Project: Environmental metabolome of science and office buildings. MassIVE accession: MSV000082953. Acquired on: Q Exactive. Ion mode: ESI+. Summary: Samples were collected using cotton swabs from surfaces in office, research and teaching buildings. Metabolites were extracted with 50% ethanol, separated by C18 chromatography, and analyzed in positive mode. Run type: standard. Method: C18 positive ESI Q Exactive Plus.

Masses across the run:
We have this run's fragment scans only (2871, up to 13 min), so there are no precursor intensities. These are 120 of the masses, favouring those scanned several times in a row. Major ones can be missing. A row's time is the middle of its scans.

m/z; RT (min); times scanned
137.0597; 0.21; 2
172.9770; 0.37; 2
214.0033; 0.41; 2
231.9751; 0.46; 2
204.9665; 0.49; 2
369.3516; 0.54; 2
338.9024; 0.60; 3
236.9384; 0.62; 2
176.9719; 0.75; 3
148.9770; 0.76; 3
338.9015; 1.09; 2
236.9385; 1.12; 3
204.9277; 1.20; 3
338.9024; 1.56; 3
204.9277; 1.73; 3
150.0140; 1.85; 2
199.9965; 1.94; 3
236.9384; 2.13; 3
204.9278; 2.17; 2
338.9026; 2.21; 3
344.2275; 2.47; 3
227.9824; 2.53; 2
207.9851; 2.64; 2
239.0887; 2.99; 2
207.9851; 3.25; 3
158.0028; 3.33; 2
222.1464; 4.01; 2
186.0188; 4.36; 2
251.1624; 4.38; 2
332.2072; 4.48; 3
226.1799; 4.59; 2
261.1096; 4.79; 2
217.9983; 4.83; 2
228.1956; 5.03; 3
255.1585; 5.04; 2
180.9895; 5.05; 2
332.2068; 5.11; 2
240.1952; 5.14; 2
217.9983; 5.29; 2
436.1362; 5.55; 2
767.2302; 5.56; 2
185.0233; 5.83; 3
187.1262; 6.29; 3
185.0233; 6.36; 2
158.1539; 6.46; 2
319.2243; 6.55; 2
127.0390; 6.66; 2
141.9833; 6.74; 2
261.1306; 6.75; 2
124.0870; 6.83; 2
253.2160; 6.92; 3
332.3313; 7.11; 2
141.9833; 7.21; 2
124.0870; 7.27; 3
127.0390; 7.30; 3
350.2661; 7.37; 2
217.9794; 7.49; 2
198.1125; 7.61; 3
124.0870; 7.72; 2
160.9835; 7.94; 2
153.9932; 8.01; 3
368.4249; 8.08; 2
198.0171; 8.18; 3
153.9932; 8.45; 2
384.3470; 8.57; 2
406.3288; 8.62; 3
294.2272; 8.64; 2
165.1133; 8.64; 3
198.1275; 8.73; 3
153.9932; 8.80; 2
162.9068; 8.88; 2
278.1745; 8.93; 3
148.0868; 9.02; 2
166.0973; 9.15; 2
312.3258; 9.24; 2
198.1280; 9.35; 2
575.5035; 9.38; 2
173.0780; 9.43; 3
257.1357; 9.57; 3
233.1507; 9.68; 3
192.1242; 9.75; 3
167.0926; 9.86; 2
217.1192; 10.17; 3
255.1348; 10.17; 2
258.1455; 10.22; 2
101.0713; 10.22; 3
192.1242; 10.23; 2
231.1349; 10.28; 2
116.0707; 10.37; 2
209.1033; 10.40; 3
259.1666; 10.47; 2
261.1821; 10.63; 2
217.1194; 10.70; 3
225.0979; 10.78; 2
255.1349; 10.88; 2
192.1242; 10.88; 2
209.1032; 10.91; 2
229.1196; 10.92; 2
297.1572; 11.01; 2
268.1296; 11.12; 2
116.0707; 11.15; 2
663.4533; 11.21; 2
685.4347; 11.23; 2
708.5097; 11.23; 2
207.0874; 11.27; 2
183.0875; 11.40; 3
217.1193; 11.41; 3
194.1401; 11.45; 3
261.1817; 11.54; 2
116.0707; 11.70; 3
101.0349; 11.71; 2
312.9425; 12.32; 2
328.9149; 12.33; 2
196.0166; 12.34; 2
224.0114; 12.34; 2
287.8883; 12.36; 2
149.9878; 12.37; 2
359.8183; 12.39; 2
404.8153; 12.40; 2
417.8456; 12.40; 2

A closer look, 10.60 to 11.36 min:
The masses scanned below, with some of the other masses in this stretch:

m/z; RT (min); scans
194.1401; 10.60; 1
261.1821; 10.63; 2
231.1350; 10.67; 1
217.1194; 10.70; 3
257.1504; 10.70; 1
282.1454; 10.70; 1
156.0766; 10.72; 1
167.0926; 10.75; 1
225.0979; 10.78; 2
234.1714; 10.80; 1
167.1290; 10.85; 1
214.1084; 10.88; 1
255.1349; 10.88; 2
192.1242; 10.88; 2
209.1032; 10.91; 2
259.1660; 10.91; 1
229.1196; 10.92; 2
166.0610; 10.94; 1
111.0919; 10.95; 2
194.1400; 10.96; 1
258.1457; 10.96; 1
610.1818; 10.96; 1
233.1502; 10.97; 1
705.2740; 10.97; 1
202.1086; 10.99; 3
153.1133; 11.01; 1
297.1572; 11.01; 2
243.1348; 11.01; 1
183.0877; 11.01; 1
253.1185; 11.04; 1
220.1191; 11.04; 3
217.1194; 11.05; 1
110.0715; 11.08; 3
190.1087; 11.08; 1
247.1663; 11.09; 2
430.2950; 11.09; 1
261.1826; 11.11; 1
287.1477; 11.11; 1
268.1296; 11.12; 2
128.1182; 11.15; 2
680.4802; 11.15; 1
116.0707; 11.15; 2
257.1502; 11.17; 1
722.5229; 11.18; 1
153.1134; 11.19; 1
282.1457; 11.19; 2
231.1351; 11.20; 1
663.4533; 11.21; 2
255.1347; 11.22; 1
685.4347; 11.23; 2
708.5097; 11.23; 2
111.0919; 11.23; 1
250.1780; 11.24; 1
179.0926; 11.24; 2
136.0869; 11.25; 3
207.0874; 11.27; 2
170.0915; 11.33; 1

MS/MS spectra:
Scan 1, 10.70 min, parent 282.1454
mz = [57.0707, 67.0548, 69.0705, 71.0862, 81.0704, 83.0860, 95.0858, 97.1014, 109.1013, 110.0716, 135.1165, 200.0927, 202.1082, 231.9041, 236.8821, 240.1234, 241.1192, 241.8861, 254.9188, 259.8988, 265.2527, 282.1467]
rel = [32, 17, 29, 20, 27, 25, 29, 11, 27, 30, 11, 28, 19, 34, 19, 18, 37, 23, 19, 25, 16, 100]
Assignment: Ion formula probably C13H20N3O4+. This spectrum alone may not be enough to confirm it.

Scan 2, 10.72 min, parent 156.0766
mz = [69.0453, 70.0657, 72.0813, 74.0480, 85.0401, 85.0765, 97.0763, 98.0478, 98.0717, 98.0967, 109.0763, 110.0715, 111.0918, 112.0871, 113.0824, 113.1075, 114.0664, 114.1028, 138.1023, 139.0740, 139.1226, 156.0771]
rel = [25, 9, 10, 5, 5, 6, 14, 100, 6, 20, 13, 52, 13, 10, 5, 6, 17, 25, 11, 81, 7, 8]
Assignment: Likely histidine, NC(Cc1c[nH]cn1)C(=O)O (C6H9N3O2, [M+H]+).
Candidates for C6H9N3O2 [M+H]+, with the chance of each:
0.75 histidine, NC(Cc1c[nH]cn1)C(=O)O
0.25 something else

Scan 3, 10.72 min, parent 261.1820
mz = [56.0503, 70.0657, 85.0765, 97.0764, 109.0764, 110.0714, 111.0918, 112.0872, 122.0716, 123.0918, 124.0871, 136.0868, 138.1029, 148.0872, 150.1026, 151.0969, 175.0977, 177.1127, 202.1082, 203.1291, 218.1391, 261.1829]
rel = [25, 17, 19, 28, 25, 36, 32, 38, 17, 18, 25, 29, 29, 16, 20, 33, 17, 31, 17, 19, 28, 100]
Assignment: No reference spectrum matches. Formula: undetermined. Neutral losses: C3H9N to 202.1082. By mass alone: 151.0969 C6H15O4+, 138.1029 C7H12N3+, 112.0872 C5H10N3+, 111.0918 C6H11N2+, 110.0714 C5H8N3+.

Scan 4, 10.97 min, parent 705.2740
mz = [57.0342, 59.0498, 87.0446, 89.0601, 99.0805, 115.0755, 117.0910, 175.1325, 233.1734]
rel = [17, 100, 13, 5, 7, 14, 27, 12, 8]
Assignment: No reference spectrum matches. Formula: undetermined. By mass alone: 115.0755 C6H11O2+, 99.0805 C6H11O+, 87.0446 C4H7O2+, 59.0498 C3H7O+, 57.0342 C3H5O+.

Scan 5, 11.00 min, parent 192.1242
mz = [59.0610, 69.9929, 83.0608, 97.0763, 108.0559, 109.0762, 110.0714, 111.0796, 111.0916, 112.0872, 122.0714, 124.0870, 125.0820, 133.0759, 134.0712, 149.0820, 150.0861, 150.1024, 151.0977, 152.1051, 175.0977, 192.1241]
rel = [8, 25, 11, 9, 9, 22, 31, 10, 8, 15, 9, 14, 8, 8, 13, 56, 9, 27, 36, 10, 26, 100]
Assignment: The ion is C9H14N5+.

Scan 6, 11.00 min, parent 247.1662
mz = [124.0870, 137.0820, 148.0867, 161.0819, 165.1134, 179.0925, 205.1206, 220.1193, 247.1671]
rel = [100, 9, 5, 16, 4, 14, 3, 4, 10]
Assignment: The ion is C12H19N6+.

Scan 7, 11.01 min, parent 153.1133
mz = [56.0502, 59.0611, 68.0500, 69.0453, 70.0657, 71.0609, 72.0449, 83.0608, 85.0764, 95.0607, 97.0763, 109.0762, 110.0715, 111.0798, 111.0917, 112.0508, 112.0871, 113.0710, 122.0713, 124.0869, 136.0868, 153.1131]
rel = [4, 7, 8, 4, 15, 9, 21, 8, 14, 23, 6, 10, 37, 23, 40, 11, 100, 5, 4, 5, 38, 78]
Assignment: The ion is C7H13N4+.

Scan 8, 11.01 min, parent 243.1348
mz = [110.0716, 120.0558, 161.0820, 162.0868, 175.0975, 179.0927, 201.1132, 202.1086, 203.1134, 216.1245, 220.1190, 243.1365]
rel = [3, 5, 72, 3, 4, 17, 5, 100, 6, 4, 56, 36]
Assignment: The ion is C12H15N6+. Another ion of the same compound would help confirm this.

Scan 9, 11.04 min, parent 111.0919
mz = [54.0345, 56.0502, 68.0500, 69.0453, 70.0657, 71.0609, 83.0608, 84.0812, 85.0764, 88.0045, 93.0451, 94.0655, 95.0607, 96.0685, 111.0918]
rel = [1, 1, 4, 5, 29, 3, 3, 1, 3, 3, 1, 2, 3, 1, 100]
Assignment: The ion is C6H11N2+.

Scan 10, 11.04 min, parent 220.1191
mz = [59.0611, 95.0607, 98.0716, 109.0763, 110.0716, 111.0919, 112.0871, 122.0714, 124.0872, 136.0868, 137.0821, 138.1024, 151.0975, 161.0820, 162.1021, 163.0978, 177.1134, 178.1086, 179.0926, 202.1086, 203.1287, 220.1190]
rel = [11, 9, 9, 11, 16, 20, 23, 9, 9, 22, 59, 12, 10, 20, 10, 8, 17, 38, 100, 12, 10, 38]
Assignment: Ion formula probably C10H14N5O+.

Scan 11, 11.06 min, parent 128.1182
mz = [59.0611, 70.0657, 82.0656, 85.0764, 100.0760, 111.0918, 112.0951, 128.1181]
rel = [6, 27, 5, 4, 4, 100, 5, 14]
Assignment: The ion is C6H14N3+.
Candidates for C6H13N3 [M+H]+, with the chance of each:
0.12 (2-methyl-1,4,5,6-tetrahydropyrimidin-6-yl)methanamine, CC1=NCCC(CN)N1
0.06 3-(3-aminopropylamino)propanenitrile, N#CCCNCCCN
0.82 something else

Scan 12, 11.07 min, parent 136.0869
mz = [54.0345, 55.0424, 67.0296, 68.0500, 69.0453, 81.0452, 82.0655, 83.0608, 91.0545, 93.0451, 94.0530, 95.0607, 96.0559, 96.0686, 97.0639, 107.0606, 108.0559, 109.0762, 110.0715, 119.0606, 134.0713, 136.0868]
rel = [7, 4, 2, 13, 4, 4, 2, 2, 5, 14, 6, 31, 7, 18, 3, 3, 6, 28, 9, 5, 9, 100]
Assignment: The ion is C7H10N3+.

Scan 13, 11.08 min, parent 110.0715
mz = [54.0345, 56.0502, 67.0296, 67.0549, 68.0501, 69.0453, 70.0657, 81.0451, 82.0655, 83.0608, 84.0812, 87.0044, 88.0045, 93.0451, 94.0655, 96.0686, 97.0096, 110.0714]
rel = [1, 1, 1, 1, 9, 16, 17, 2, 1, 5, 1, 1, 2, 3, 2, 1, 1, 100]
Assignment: The ion is C5H8N3+. May be an in-source fragment.

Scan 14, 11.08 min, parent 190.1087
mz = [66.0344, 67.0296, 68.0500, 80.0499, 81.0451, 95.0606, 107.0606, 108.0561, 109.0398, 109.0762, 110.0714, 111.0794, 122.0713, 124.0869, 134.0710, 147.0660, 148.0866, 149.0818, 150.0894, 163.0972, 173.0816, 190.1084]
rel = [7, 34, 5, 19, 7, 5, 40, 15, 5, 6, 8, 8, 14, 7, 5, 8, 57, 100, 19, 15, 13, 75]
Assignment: The ion is C9H12N5+.

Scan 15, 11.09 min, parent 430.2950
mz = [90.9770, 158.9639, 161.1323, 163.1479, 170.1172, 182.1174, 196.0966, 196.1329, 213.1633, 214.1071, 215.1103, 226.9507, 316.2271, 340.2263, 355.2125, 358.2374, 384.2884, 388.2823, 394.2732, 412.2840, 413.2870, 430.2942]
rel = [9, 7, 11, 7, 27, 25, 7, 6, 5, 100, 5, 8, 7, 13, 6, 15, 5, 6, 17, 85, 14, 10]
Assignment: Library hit: CCC(C)c1c(O)c(C(=O)C2C3C(C)CC(C)CC3C=CC2C2(C)OC2C)c(O)n1C; C26H39NO4; [M+H]+. Stereochemistry is not determined.

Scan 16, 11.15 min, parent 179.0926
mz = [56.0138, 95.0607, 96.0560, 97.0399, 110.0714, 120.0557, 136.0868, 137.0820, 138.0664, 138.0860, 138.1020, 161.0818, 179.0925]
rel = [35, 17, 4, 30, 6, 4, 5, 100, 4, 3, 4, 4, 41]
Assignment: Ion formula probably C8H11N4O+.

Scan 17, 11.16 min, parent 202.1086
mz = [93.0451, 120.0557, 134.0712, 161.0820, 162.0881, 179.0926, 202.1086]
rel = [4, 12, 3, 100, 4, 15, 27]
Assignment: The ion is C10H12N5+.

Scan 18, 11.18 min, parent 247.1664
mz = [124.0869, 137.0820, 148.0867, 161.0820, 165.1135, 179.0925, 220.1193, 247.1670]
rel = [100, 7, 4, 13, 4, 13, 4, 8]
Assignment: The ion is C12H19N6+.

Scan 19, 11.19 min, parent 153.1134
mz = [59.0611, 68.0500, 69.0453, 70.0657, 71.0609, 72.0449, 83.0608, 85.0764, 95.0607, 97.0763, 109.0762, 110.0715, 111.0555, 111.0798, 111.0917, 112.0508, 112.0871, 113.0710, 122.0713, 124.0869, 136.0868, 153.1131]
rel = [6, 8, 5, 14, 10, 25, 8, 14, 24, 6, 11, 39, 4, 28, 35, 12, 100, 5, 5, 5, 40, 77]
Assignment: The ion is C7H13N4+.

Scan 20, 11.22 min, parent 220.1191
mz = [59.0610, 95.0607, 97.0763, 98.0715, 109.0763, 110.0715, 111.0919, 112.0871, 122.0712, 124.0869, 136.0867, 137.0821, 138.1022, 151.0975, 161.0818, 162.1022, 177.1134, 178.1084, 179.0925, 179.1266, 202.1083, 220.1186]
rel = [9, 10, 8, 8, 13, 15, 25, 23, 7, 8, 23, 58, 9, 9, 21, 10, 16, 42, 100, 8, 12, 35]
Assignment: Ion formula probably C10H14N5O+.

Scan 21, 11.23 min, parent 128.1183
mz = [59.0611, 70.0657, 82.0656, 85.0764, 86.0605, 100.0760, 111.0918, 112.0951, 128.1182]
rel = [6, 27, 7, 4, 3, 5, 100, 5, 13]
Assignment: The ion is C6H14N3+.
Candidates for C6H13N3 [M+H]+, with the chance of each:
0.12 (2-methyl-1,4,5,6-tetrahydropyrimidin-6-yl)methanamine, CC1=NCCC(CN)N1
0.06 3-(3-aminopropylamino)propanenitrile, N#CCCNCCCN
0.82 something else

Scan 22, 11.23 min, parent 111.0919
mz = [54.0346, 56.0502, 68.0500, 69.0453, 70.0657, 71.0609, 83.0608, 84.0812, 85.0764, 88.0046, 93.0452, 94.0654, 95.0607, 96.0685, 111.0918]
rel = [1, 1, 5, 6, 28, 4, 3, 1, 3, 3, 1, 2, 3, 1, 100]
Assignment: The ion is C6H11N2+.

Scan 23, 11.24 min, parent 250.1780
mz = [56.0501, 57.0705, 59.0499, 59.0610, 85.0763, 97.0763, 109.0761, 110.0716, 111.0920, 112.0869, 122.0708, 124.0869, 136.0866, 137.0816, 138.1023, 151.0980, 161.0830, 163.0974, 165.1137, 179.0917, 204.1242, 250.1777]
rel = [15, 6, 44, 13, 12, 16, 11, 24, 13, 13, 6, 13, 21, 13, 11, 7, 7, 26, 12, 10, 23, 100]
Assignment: The ion is C13H25NNaO2+. Another ion of the same compound would help confirm this.

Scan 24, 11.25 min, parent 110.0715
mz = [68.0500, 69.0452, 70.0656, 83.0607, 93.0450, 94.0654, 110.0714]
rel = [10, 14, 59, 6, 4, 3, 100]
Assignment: Ion formula probably C5H8N3+.

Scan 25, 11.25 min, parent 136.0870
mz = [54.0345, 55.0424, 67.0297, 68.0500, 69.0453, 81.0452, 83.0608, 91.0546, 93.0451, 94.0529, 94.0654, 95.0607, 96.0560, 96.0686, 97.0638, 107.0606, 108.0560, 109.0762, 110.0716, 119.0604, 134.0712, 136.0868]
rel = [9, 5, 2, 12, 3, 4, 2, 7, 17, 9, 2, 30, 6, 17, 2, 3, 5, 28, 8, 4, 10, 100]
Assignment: The ion is C7H10N3+.

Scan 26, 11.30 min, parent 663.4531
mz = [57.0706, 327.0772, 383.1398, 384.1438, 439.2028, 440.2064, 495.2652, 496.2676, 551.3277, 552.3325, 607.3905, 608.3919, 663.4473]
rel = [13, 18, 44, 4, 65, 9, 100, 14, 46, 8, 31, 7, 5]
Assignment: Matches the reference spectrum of Tris(2,4-di-tert-butylphenyl)phosphate. Formula C42H63O4P, ion [M+H]+, structure CC(C)(C)c1ccc(OP(=O)(Oc2ccc(C(C)(C)C)cc2C(C)(C)C)Oc2ccc(C(C)(C)C)cc2C(C)(C)C)c(C(C)(C)C)c1.

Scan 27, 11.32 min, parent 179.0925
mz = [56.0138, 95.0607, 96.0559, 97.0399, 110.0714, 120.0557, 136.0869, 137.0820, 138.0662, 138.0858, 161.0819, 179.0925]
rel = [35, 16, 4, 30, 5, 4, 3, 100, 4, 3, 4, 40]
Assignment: Ion formula probably C8H11N4O+.

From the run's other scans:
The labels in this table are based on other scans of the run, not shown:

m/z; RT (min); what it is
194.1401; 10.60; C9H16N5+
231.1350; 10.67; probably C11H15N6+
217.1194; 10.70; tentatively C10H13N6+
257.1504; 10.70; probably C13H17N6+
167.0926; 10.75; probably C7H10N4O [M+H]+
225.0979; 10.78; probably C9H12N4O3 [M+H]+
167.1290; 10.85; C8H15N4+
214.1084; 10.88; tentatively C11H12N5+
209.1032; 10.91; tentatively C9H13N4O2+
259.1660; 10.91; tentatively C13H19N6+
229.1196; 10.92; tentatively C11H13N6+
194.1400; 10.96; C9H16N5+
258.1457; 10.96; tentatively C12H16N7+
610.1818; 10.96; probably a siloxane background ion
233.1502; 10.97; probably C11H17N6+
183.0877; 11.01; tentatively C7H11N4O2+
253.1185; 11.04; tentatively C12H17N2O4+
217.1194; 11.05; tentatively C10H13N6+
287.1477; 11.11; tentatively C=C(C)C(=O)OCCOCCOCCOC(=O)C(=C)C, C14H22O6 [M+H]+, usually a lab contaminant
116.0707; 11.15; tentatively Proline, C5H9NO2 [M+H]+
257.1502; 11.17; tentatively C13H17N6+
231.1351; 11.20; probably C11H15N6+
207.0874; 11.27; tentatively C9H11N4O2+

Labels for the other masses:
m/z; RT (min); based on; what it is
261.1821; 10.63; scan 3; unlabelled
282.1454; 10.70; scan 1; tentatively C13H20N3O4+
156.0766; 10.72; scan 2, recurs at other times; likely histidine, C6H9N3O2 [M+H]+ (perhaps background, or a peak's tail)
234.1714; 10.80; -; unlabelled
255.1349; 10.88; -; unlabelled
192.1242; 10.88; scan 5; C9H14N5+
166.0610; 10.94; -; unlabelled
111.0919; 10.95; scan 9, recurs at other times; C6H11N2+ (perhaps background, or a peak's tail)
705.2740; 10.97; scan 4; unlabelled
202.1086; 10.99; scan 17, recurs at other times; C10H12N5+ (perhaps background, or a peak's tail)
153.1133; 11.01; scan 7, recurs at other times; C7H13N4+ (perhaps background, or a peak's tail)
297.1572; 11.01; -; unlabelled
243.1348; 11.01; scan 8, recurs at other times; probably C12H15N6+ (perhaps background, or a peak's tail)
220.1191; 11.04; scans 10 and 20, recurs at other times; tentatively C10H14N5O+ (perhaps background, or a peak's tail)
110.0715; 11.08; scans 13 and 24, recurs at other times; C5H8N3+ (perhaps background, or a peak's tail)
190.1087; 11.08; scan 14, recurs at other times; C9H12N5+ (perhaps background, or a peak's tail)
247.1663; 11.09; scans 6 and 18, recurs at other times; C12H19N6+ (perhaps background, or a peak's tail)
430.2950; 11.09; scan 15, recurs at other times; putatively CCC(C)c1c(O)c(C(=O)C2C3C(C)CC(C)CC3C=CC2C2(C)OC2C)c(O)n1C, C26H39NO4 [M+H]+ (perhaps background, or a peak's tail)
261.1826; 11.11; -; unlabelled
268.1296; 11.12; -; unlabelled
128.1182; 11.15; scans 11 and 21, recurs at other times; C6H14N3+ (perhaps background, or a peak's tail)
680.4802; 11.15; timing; probably [M+NH4]+ of the molecule that gives 663.4533 (putatively Tris(2,4-di-tert-butylphenyl)phosphate), usually a lab contaminant
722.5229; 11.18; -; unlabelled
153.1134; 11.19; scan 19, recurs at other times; C7H13N4+ (perhaps background, or a peak's tail)
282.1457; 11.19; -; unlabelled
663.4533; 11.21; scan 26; putatively Tris(2,4-di-tert-butylphenyl)phosphate, C42H63O4P [M+H]+, usually a lab contaminant
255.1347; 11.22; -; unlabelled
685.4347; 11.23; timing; probably [M+Na]+ of the molecule that gives 663.4533 (putatively Tris(2,4-di-tert-butylphenyl)phosphate), usually a lab contaminant
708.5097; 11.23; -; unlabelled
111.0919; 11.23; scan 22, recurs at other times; C6H11N2+ (perhaps background, or a peak's tail)
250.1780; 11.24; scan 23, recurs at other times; probably C13H25NNaO2+ (perhaps background, or a peak's tail)
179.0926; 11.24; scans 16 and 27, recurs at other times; tentatively C8H11N4O+ (perhaps background, or a peak's tail)
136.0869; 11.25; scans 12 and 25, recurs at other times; C7H10N3+ (perhaps background, or a peak's tail)
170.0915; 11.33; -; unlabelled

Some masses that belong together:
- At 11.21 min, 3 masses probably come from one molecule, putatively Tris(2,4-di-tert-butylphenyl)phosphate (C42H63O4P), usually a lab contaminant: 663.4533 [M+H]+, 685.4347 [M+Na]+ and 680.4802 [M+NH4]+.